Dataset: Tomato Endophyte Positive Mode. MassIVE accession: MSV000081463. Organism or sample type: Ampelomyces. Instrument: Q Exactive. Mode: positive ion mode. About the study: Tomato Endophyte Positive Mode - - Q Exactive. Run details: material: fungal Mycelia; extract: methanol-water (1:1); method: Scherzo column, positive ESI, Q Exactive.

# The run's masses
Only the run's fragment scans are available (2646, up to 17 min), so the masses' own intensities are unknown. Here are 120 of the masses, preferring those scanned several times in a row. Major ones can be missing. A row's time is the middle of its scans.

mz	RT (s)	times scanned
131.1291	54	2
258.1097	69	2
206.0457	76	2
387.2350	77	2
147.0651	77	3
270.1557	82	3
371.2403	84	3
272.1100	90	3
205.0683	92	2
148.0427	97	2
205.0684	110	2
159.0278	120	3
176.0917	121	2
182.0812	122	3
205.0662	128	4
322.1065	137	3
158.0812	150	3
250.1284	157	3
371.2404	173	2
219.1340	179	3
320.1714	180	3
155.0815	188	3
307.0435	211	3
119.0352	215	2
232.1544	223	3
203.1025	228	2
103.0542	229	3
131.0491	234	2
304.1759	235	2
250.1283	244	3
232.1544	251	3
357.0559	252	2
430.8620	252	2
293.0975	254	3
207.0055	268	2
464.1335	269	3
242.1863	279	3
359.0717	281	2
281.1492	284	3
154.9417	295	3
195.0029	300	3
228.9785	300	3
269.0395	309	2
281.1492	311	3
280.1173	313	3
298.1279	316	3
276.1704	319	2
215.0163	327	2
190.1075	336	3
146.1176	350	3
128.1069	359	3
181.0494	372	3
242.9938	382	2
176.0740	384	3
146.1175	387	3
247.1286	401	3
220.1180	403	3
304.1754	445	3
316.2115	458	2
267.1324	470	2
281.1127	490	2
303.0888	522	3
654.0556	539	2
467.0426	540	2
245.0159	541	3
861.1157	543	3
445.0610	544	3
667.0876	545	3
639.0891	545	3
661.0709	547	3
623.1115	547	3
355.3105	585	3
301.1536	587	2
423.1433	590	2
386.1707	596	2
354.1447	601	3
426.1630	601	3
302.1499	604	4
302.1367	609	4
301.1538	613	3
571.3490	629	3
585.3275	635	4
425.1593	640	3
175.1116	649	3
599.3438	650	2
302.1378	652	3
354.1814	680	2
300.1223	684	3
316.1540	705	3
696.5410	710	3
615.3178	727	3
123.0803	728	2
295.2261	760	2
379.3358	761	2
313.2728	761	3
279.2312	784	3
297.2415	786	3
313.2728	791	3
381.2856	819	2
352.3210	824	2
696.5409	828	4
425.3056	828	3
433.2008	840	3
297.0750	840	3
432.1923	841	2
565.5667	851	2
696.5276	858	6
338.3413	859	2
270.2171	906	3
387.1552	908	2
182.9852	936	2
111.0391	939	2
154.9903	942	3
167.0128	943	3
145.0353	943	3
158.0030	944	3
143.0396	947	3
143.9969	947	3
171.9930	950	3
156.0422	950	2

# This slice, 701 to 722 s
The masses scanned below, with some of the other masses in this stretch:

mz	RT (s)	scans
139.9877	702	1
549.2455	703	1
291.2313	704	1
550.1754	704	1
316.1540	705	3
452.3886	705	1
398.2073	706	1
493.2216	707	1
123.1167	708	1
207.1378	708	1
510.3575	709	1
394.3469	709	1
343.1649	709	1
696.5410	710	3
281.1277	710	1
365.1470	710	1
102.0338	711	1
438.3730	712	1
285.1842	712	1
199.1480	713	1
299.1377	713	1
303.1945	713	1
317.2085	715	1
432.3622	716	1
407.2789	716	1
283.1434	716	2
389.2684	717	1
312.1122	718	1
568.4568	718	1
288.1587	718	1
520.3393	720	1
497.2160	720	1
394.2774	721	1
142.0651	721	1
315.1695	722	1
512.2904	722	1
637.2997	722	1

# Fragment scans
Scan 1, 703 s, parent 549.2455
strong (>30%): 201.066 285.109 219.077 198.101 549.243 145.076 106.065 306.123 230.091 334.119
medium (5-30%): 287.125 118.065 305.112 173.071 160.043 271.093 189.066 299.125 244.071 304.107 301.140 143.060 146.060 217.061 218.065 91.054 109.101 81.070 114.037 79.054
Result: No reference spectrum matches. Formula: undetermined. Low-mass fragments fit 145.076 C9H9N2+, 143.060 C9H7N2+, 118.065 C8H8N+, 109.101 C8H13+, 106.065 C7H8N+, 91.054 C7H7+, 81.070 C6H9+, 79.054 C6H7+.

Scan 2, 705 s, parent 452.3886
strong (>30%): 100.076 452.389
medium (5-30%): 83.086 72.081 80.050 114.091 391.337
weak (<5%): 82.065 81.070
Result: Ion formula probably C31H50NO+.
Assigned peaks: m/z 72.081 C4H10N+; m/z 80.050 C5H6N+; m/z 81.070 C6H9+; m/z 82.065 C5H8N+; m/z 83.086 C6H11+; m/z 100.076 C5H10NO+; m/z 114.091 C6H12NO+; m/z 391.337 C29H43+ (loss of C2H7NO); m/z 452.389 C31H50NO+ (precursor)

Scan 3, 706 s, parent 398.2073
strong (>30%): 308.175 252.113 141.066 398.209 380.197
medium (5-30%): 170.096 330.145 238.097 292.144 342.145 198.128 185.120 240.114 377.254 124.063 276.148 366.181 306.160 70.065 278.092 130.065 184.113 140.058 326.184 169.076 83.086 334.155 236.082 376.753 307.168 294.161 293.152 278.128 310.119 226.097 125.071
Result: Ion C22H28N3O4+, likely [M+H]+ of C22H27N3O4; structure open.
Assigned peaks: m/z 70.065 C4H8N+; m/z 83.086 C6H11+; m/z 124.063 C6H8N2O+•; m/z 125.071 C6H9N2O+; m/z 130.065 C9H8N+; m/z 141.066 C6H9N2O2+; m/z 169.076 C11H9N2+; m/z 170.096 C12H12N+; m/z 184.113 C13H14N+; m/z 185.120 C13H15N+•; m/z 198.128 C14H16N+; m/z 226.097 C13H12N3O+; m/z 236.082 C14H10N3O+; m/z 238.097 C14H12N3O+; m/z 252.113 C15H14N3O+; m/z 276.148 C15H20N2O3+•; m/z 278.128 C17H16N3O+; m/z 292.144 C18H18N3O+; m/z 294.161 C18H20N3O+; m/z 306.160 C19H20N3O+ (loss of C3H8O3); m/z 308.175 C19H22N3O+ (loss of C3H6O3); m/z 310.119 C17H16N3O3+ (loss of C5H12O); m/z 330.145 C17H20N3O4+ (loss of C5H8); m/z 334.155 C20H20N3O2+; m/z 342.145 C18H20N3O4+ (loss of C4H8); m/z 366.181 C21H24N3O3+ (loss of CH4O); m/z 380.197 C22H26N3O3+ (loss of H2O); m/z 398.209 C22H28N3O4+ (precursor)

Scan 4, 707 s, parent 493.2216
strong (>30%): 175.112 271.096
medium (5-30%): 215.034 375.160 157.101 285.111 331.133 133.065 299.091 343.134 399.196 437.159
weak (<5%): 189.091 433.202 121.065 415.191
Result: [M+H]+ of C29H32O7; best candidate, uncertain: COC(=O)C1(Cc2ccc(O)c(CC=C(C)C)c2)OC(=O)C(O)=C1c1ccc(O)c(CC=C(C)C)c1.
Assigned peaks: m/z 121.065 C8H9O+; m/z 133.065 C9H9O+; m/z 157.101 C12H13+; m/z 175.112 C12H15O+; m/z 189.091 C12H13O2+; m/z 215.034 C12H7O4+; m/z 271.096 C16H15O4+; m/z 285.111 C17H17O4+; m/z 299.091 C17H15O5+; m/z 331.133 C22H19O3+; m/z 343.134 C23H19O3+; m/z 375.160 C24H23O4+; m/z 399.196 C27H27O3+ (loss of C2H6O4); m/z 415.191 C27H27O4+ (loss of C2H6O3); m/z 433.202 C27H29O5+ (loss of C2H4O2); m/z 437.159 C25H25O7+ (loss of C4H8)
Structure candidates for C29H32O7 [M+H]+, most likely first: COC(=O)C1(Cc2ccc(O)c(CC=C(C)C)c2)OC(=O)C(O)=C1c1ccc(O)c(CC=C(C)C)c1 (0.67); none of these (0.33)

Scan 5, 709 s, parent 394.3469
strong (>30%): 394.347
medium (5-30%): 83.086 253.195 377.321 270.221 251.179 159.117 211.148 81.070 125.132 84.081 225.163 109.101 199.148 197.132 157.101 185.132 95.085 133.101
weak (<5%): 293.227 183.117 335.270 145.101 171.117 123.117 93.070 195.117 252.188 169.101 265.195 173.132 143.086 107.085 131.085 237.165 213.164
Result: The ion is C28H44N+.
Assigned peaks: m/z 81.070 C6H9+; m/z 83.086 C6H11+; m/z 84.081 C5H10N+; m/z 93.070 C7H9+; m/z 95.085 C7H11+; m/z 107.085 C8H11+; m/z 109.101 C8H13+; m/z 123.117 C9H15+; m/z 125.132 C9H17+; m/z 131.085 C10H11+; m/z 133.101 C10H13+; m/z 143.086 C11H11+; m/z 145.101 C11H13+; m/z 157.101 C12H13+; m/z 159.117 C12H15+; m/z 169.101 C13H13+; m/z 171.117 C13H15+; m/z 173.132 C13H17+; m/z 183.117 C14H15+; m/z 185.132 C14H17+; m/z 195.117 C15H15+; m/z 197.132 C15H17+; m/z 199.148 C15H19+; m/z 211.148 C16H19+; m/z 213.164 C16H21+; m/z 225.163 C17H21+; m/z 237.165 C18H21+; m/z 251.179 C19H23+; m/z 252.188 C19H24+•; m/z 253.195 C19H25+; m/z 265.195 C20H25+; m/z 270.221 C19H28N+; m/z 293.227 C22H29+; m/z 377.321 C28H41+ (loss of NH3); m/z 394.347 C28H44N+ (precursor)

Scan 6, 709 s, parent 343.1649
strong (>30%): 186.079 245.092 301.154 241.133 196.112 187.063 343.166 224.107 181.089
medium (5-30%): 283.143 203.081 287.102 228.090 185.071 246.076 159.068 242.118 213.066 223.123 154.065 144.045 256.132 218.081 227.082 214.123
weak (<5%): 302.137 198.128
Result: Ion C19H23N2O4+, likely [M+H]+ of C19H22N2O4; structure open.
Assigned peaks: m/z 144.045 C9H6NO+; m/z 154.065 C11H8N+; m/z 159.068 C10H9NO+•; m/z 181.089 C13H11N+•; m/z 185.071 C11H9N2O+; m/z 186.079 C11H10N2O+•; m/z 187.063 C11H9NO2+•; m/z 196.112 C14H14N+; m/z 198.128 C14H16N+; m/z 203.081 C11H11N2O2+; m/z 213.066 C12H9N2O2+; m/z 214.123 C14H16NO+; m/z 218.081 C12H12NO3+; m/z 223.123 C15H15N2+; m/z 224.107 C15H14NO+; m/z 227.082 C13H11N2O2+; m/z 228.090 C13H12N2O2+•; m/z 241.133 C15H17N2O+; m/z 242.118 C15H16NO2+; m/z 245.092 C13H13N2O3+ (loss of C6H10O); m/z 246.076 C13H12NO4+ (loss of C6H11N); m/z 256.132 C16H18NO2+ (loss of C3H5NO2); m/z 283.143 C17H19N2O2+ (loss of C2H4O2); m/z 287.102 C15H15N2O4+ (loss of C4H8); m/z 301.154 C17H21N2O3+ (loss of C2H2O); m/z 343.166 C19H23N2O4+ (precursor)

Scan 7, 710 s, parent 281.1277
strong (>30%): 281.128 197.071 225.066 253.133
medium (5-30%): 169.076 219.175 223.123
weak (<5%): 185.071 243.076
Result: Ion formula probably C17H17N2O2+.
Assigned peaks: m/z 169.076 C11H9N2+; m/z 185.071 C11H9N2O+ (loss of C6H8O); m/z 197.071 C12H9N2O+ (loss of C5H8O); m/z 223.123 C15H15N2+ (loss of C2H2O2); m/z 225.066 C13H9N2O2+ (loss of C4H8); m/z 253.133 C16H17N2O+ (loss of CO); m/z 281.128 C17H17N2O2+ (precursor)

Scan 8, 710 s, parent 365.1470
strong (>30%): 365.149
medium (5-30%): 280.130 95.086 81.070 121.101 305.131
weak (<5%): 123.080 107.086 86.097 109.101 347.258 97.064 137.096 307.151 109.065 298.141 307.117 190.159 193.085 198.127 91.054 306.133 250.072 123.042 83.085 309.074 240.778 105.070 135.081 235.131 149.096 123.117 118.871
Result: Elutes with scan 6, and the two masses fit one molecule, C19H22N2O4, as [M+H]+ there and [M+Na]+ here. The ion is then C19H22N2NaO4+.
Assigned peaks: m/z 81.070 C6H9+; m/z 83.085 C6H11+; m/z 86.097 C5H12N+; m/z 91.054 C7H7+; m/z 95.086 C7H11+; m/z 97.064 C6H9O+; m/z 105.070 C8H9+; m/z 107.086 C8H11+; m/z 109.065 C7H9O+; m/z 109.101 C8H13+; m/z 121.101 C9H13+; m/z 123.042 C5H8NaO2+; m/z 123.080 C8H11O+; m/z 123.117 C9H15+; m/z 135.081 C9H11O+; m/z 137.096 C9H13O+; m/z 149.096 C10H13O+; m/z 190.159 C13H20N+; m/z 198.127 C14H16N+; m/z 250.072 C13H11N2NaO2+•; m/z 280.130 C16H19NNaO2+ (loss of C3H3NO2); m/z 298.141 C16H21NNaO3+ (loss of C3HNO); m/z 307.117 C17H18NNaO3+•; m/z 365.149 C19H22N2NaO4+ (precursor)

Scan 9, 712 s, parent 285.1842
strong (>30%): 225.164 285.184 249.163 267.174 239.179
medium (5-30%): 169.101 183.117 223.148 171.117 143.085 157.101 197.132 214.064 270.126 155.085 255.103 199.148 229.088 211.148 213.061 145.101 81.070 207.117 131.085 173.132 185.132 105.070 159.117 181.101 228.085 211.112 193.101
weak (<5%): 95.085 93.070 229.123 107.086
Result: The ion is C19H25O2+.
Assigned peaks: m/z 81.070 C6H9+; m/z 93.070 C7H9+; m/z 95.085 C7H11+; m/z 105.070 C8H9+; m/z 107.086 C8H11+; m/z 131.085 C10H11+; m/z 143.085 C11H11+; m/z 145.101 C11H13+; m/z 155.085 C12H11+; m/z 157.101 C12H13+; m/z 159.117 C12H15+; m/z 169.101 C13H13+; m/z 171.117 C13H15+; m/z 173.132 C13H17+; m/z 181.101 C14H13+; m/z 183.117 C14H15+; m/z 185.132 C14H17+; m/z 197.132 C15H17+ (loss of C4H8O2); m/z 199.148 C15H19+ (loss of C4H6O2); m/z 207.117 C16H15+; m/z 211.112 C15H15O+ (loss of C4H10O); m/z 211.148 C16H19+ (loss of C3H6O2); m/z 223.148 C17H19+ (loss of C2H6O2); m/z 225.164 C17H21+ (loss of C2H4O2); m/z 229.123 C15H17O2+ (loss of C4H8); m/z 239.179 C18H23+ (loss of CH2O2); m/z 249.163 C19H21+ (loss of 2 H2O); m/z 267.174 C19H23O+ (loss of H2O); m/z 285.184 C19H25O2+ (precursor)

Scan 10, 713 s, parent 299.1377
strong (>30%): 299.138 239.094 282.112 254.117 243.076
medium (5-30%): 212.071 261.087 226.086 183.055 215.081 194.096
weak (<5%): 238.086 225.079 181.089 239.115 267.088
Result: C17H19N2O3+ fits the precursor's mass; [M+H]+ of C17H18N2O3. Structure not assigned.
Assigned peaks: m/z 183.055 C11H7N2O+; m/z 194.096 C14H12N+; m/z 212.071 C13H10NO2+ (loss of C4H9NO); m/z 215.081 C12H11N2O2+ (loss of C5H8O); m/z 226.086 C14H12NO2+ (loss of C3H7NO); m/z 238.086 C15H12NO2+ (loss of C2H7NO); m/z 239.094 C15H13NO2+•; m/z 243.076 C13H11N2O3+ (loss of C4H8); m/z 254.117 C16H16NO2+ (loss of CH3NO); m/z 282.112 C17H16NO3+ (loss of NH3); m/z 299.138 C17H19N2O3+ (precursor)

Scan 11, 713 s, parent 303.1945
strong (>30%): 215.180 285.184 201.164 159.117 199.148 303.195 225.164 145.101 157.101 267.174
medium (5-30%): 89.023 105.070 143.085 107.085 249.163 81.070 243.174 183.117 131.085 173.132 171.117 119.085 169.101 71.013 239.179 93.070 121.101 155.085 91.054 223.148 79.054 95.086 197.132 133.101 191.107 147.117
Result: Ion C19H27O3+, likely [M+H]+ of C19H26O3; structure open.
Assigned peaks: m/z 71.013 C3H3O2+; m/z 79.054 C6H7+; m/z 81.070 C6H9+; m/z 89.023 C3H5O3+; m/z 91.054 C7H7+; m/z 93.070 C7H9+; m/z 95.086 C7H11+; m/z 105.070 C8H9+; m/z 107.085 C8H11+; m/z 119.085 C9H11+; m/z 121.101 C9H13+; m/z 131.085 C10H11+; m/z 133.101 C10H13+; m/z 143.085 C11H11+; m/z 145.101 C11H13+; m/z 147.117 C11H15+; m/z 155.085 C12H11+; m/z 157.101 C12H13+; m/z 159.117 C12H15+; m/z 169.101 C13H13+; m/z 171.117 C13H15+; m/z 173.132 C13H17+; m/z 183.117 C14H15+; m/z 191.107 C12H15O2+; m/z 197.132 C15H17+; m/z 199.148 C15H19+; m/z 201.164 C15H21+; m/z 215.180 C16H23+ (loss of C3H4O3); m/z 223.148 C17H19+; m/z 225.164 C17H21+ (loss of C2H6O3); m/z 239.179 C18H23+ (loss of CH2O2 + H2O); m/z 243.174 C17H23O+ (loss of C2H4O2); m/z 249.163 C19H21+ (loss of 3 H2O); m/z 267.174 C19H23O+ (loss of 2 H2O); m/z 285.184 C19H25O2+ (loss of H2O); m/z 303.195 C19H27O3+ (precursor)

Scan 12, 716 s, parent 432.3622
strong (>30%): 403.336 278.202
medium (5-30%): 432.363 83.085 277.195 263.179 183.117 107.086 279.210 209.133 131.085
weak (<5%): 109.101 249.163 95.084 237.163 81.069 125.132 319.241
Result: Ion formula probably C31H46N+. Another ion of the same compound would help confirm this.
Assigned peaks: m/z 81.069 C6H9+; m/z 83.085 C6H11+; m/z 107.086 C8H11+; m/z 109.101 C8H13+; m/z 125.132 C9H17+; m/z 131.085 C10H11+; m/z 183.117 C14H15+; m/z 209.133 C16H17+; m/z 237.163 C18H21+; m/z 249.163 C19H21+; m/z 263.179 C20H23+; m/z 277.195 C21H25+; m/z 278.202 C21H26+•; m/z 279.210 C21H27+; m/z 319.241 C24H31+; m/z 403.336 C30H43+ (loss of CH3N); m/z 432.363 C31H46N+ (precursor)

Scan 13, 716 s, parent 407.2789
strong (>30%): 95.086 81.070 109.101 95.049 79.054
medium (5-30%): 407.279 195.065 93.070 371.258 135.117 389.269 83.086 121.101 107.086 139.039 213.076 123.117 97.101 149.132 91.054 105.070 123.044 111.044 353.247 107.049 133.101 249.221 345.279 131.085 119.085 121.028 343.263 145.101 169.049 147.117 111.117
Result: Ion formula probably C24H39O5+.
Assigned peaks: m/z 79.054 C6H7+; m/z 81.070 C6H9+; m/z 83.086 C6H11+; m/z 91.054 C7H7+; m/z 93.070 C7H9+; m/z 95.049 C6H7O+; m/z 95.086 C7H11+; m/z 97.101 C7H13+; m/z 105.070 C8H9+; m/z 107.049 C7H7O+; m/z 107.086 C8H11+; m/z 109.101 C8H13+; m/z 111.044 C6H7O2+; m/z 111.117 C8H15+; m/z 119.085 C9H11+; m/z 121.028 C7H5O2+; m/z 121.101 C9H13+; m/z 123.044 C7H7O2+; m/z 123.117 C9H15+; m/z 131.085 C10H11+; m/z 133.101 C10H13+; m/z 135.117 C10H15+; m/z 139.039 C7H7O3+; m/z 145.101 C11H13+; m/z 147.117 C11H15+; m/z 149.132 C11H17+; m/z 169.049 C8H9O4+; m/z 195.065 C10H11O4+; m/z 213.076 C10H13O5+; m/z 249.221 C17H29O+; m/z 343.263 C23H35O2+ (loss of CH2O2 + H2O); m/z 345.279 C23H37O2+ (loss of CH2O3); m/z 353.247 C24H33O2+ (loss of 3 H2O); m/z 371.258 C24H35O3+ (loss of 2 H2O); m/z 389.269 C24H37O4+ (loss of H2O); m/z 407.279 C24H39O5+ (precursor)

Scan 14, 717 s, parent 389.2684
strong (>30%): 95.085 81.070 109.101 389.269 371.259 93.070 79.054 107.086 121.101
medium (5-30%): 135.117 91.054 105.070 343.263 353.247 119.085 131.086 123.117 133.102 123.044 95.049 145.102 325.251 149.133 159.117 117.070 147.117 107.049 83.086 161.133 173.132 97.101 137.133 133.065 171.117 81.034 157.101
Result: The ion is C24H37O4+.
Assigned peaks: m/z 79.054 C6H7+; m/z 81.034 C5H5O+; m/z 81.070 C6H9+; m/z 83.086 C6H11+; m/z 91.054 C7H7+; m/z 93.070 C7H9+; m/z 95.049 C6H7O+; m/z 95.085 C7H11+; m/z 97.101 C7H13+; m/z 105.070 C8H9+; m/z 107.049 C7H7O+; m/z 107.086 C8H11+; m/z 109.101 C8H13+; m/z 117.070 C9H9+; m/z 119.085 C9H11+; m/z 121.101 C9H13+; m/z 123.044 C7H7O2+; m/z 123.117 C9H15+; m/z 131.086 C10H11+; m/z 133.065 C9H9O+; m/z 133.102 C10H13+; m/z 135.117 C10H15+; m/z 137.133 C10H17+; m/z 145.102 C11H13+; m/z 147.117 C11H15+; m/z 149.133 C11H17+; m/z 157.101 C12H13+; m/z 159.117 C12H15+; m/z 161.133 C12H17+; m/z 171.117 C13H15+; m/z 173.132 C13H17+; m/z 325.251 C23H33O+ (loss of CH2O2 + H2O); m/z 343.263 C23H35O2+ (loss of CH2O2); m/z 353.247 C24H33O2+ (loss of 2 H2O); m/z 371.259 C24H35O3+ (loss of H2O); m/z 389.269 C24H37O4+ (precursor)

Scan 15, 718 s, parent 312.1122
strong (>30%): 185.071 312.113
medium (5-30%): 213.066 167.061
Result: Ion C20H14N3O+, likely [M+H]+ of C20H13N3O; structure open.
Assigned peaks: m/z 167.061 C11H7N2+; m/z 185.071 C11H9N2O+; m/z 312.113 C20H14N3O+ (precursor)
Structure candidates for C20H13N3O [M+H]+, most likely first: (1H-Indol-3-yl)(9H-pyrido[3,4-b]indol-1-yl)methanone, O=C(c1c[nH]c2ccccc12)c1nccc2c1[nH]c1ccccc12 (0.50); Marinoquinoline F, O=C(c1c[nH]c2ccccc12)c1nc2ccccc2c2cc[nH]c12 (0.12); none of these (0.38)

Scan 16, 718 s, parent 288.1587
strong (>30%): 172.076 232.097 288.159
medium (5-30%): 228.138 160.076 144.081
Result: Ion C17H22NO3+, likely [M+H]+ of C17H21NO3; structure open. Class: Indoles and derivatives.
Assigned peaks: m/z 144.081 C10H10N+; m/z 160.076 C10H10NO+; m/z 172.076 C11H10NO+; m/z 228.138 C15H18NO+ (loss of C2H4O2); m/z 232.097 C13H14NO3+ (loss of C4H8); m/z 288.159 C17H22NO3+ (precursor)
Structure candidates for C17H21NO3 [M+H]+, most likely first: CC(=O)OCCc1c[nH]c2cc(CC=C(C)C)c(O)cc12 (in silico) (0.15); COC(=O)Cc1c(C)[nH]c2cc(CC=C(C)C)c(O)cc12 (in silico) (0.04); none of these (0.81)

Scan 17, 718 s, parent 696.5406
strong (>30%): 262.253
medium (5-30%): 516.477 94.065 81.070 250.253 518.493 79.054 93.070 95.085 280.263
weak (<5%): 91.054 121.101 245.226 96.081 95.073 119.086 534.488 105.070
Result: A weak lead: HexCer 34:3;O2, C40H73NO8, [M+H]+.
Assigned peaks: m/z 79.054 C6H7+; m/z 81.070 C6H9+; m/z 91.054 C7H7+; m/z 93.070 C7H9+; m/z 94.065 C6H8N+; m/z 95.085 C7H11+; m/z 96.081 C6H10N+; m/z 105.070 C8H9+; m/z 119.086 C9H11+; m/z 121.101 C9H13+; m/z 245.226 C18H29+; m/z 250.253 C17H32N+; m/z 262.253 C18H32N+; m/z 280.263 C18H34NO+; m/z 516.477 C34H62NO2+; m/z 518.493 C34H64NO2+; m/z 534.488 C34H64NO3+

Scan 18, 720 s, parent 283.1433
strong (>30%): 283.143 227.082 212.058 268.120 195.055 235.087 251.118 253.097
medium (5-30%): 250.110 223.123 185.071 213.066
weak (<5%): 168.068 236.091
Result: Ion formula probably C17H19N2O2+.
Assigned peaks: m/z 185.071 C11H9N2O+ (loss of C6H10O); m/z 195.055 C12H7N2O+ (loss of C5H12O); m/z 212.058 C12H8N2O2+•; m/z 213.066 C12H9N2O2+ (loss of C5H10); m/z 223.123 C15H15N2+ (loss of C2H4O2); m/z 227.082 C13H11N2O2+ (loss of C4H8); m/z 235.087 C15H11N2O+; m/z 250.110 C16H14N2O+•; m/z 251.118 C16H15N2O+ (loss of CH4O); m/z 253.097 C15H13N2O2+ (loss of C2H6); m/z 268.120 C16H16N2O2+•; m/z 283.143 C17H19N2O2+ (precursor)

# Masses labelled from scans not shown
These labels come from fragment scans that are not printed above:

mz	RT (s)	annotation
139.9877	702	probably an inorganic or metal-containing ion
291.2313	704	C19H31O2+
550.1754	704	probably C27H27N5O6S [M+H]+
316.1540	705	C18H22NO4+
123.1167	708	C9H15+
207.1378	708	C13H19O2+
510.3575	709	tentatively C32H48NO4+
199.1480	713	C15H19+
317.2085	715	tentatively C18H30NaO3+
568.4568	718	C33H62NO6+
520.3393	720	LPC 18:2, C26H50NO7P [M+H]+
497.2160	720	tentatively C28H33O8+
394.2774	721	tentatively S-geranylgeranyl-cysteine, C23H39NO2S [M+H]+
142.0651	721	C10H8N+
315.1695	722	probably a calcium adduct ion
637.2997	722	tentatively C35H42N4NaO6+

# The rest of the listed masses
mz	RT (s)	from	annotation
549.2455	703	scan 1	unlabelled
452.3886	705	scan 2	tentatively C31H50NO+
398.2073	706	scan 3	probably C22H27N3O4 [M+H]+
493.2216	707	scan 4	tentatively COC(=O)C1(Cc2ccc(O)c(CC=C(C)C)c2)OC(=O)C(O)=C1c1ccc(O)c(CC=C(C)C)c1, C29H32O7 [M+H]+
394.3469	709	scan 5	C28H44N+
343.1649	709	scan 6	probably C19H22N2O4 [M+H]+
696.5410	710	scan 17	tentatively HexCer 34:3;O2, C40H73NO8 [M+H]+
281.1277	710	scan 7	tentatively C17H17N2O2+
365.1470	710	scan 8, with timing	probably [M+Na]+ of the molecule that gives 343.1649 (C19H22N2O4)
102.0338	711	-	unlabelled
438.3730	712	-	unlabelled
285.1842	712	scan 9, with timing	probably [M+H-H2O]+ of the molecule that gives 303.1945 (C19H26O3)
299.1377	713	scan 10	probably C17H18N2O3 [M+H]+
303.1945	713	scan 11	probably C19H26O3 [M+H]+
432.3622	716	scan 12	tentatively C31H46N+
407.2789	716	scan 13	tentatively C24H39O5+
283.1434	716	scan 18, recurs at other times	tentatively C17H19N2O2+ (perhaps background, or a peak's tail)
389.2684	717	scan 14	C24H37O4+
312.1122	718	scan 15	probably C20H13N3O [M+H]+
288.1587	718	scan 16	probably C17H21NO3 [M+H]+
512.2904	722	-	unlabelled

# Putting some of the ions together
- At 709 s, 2 masses probably come from one molecule, C19H22N2O4: 343.1649 [M+H]+ and 365.1470 [M+Na]+.
- At 713 s, 2 masses probably come from one molecule, C19H26O3: 303.1945 [M+H]+ and 285.1842 [M+H-H2O]+.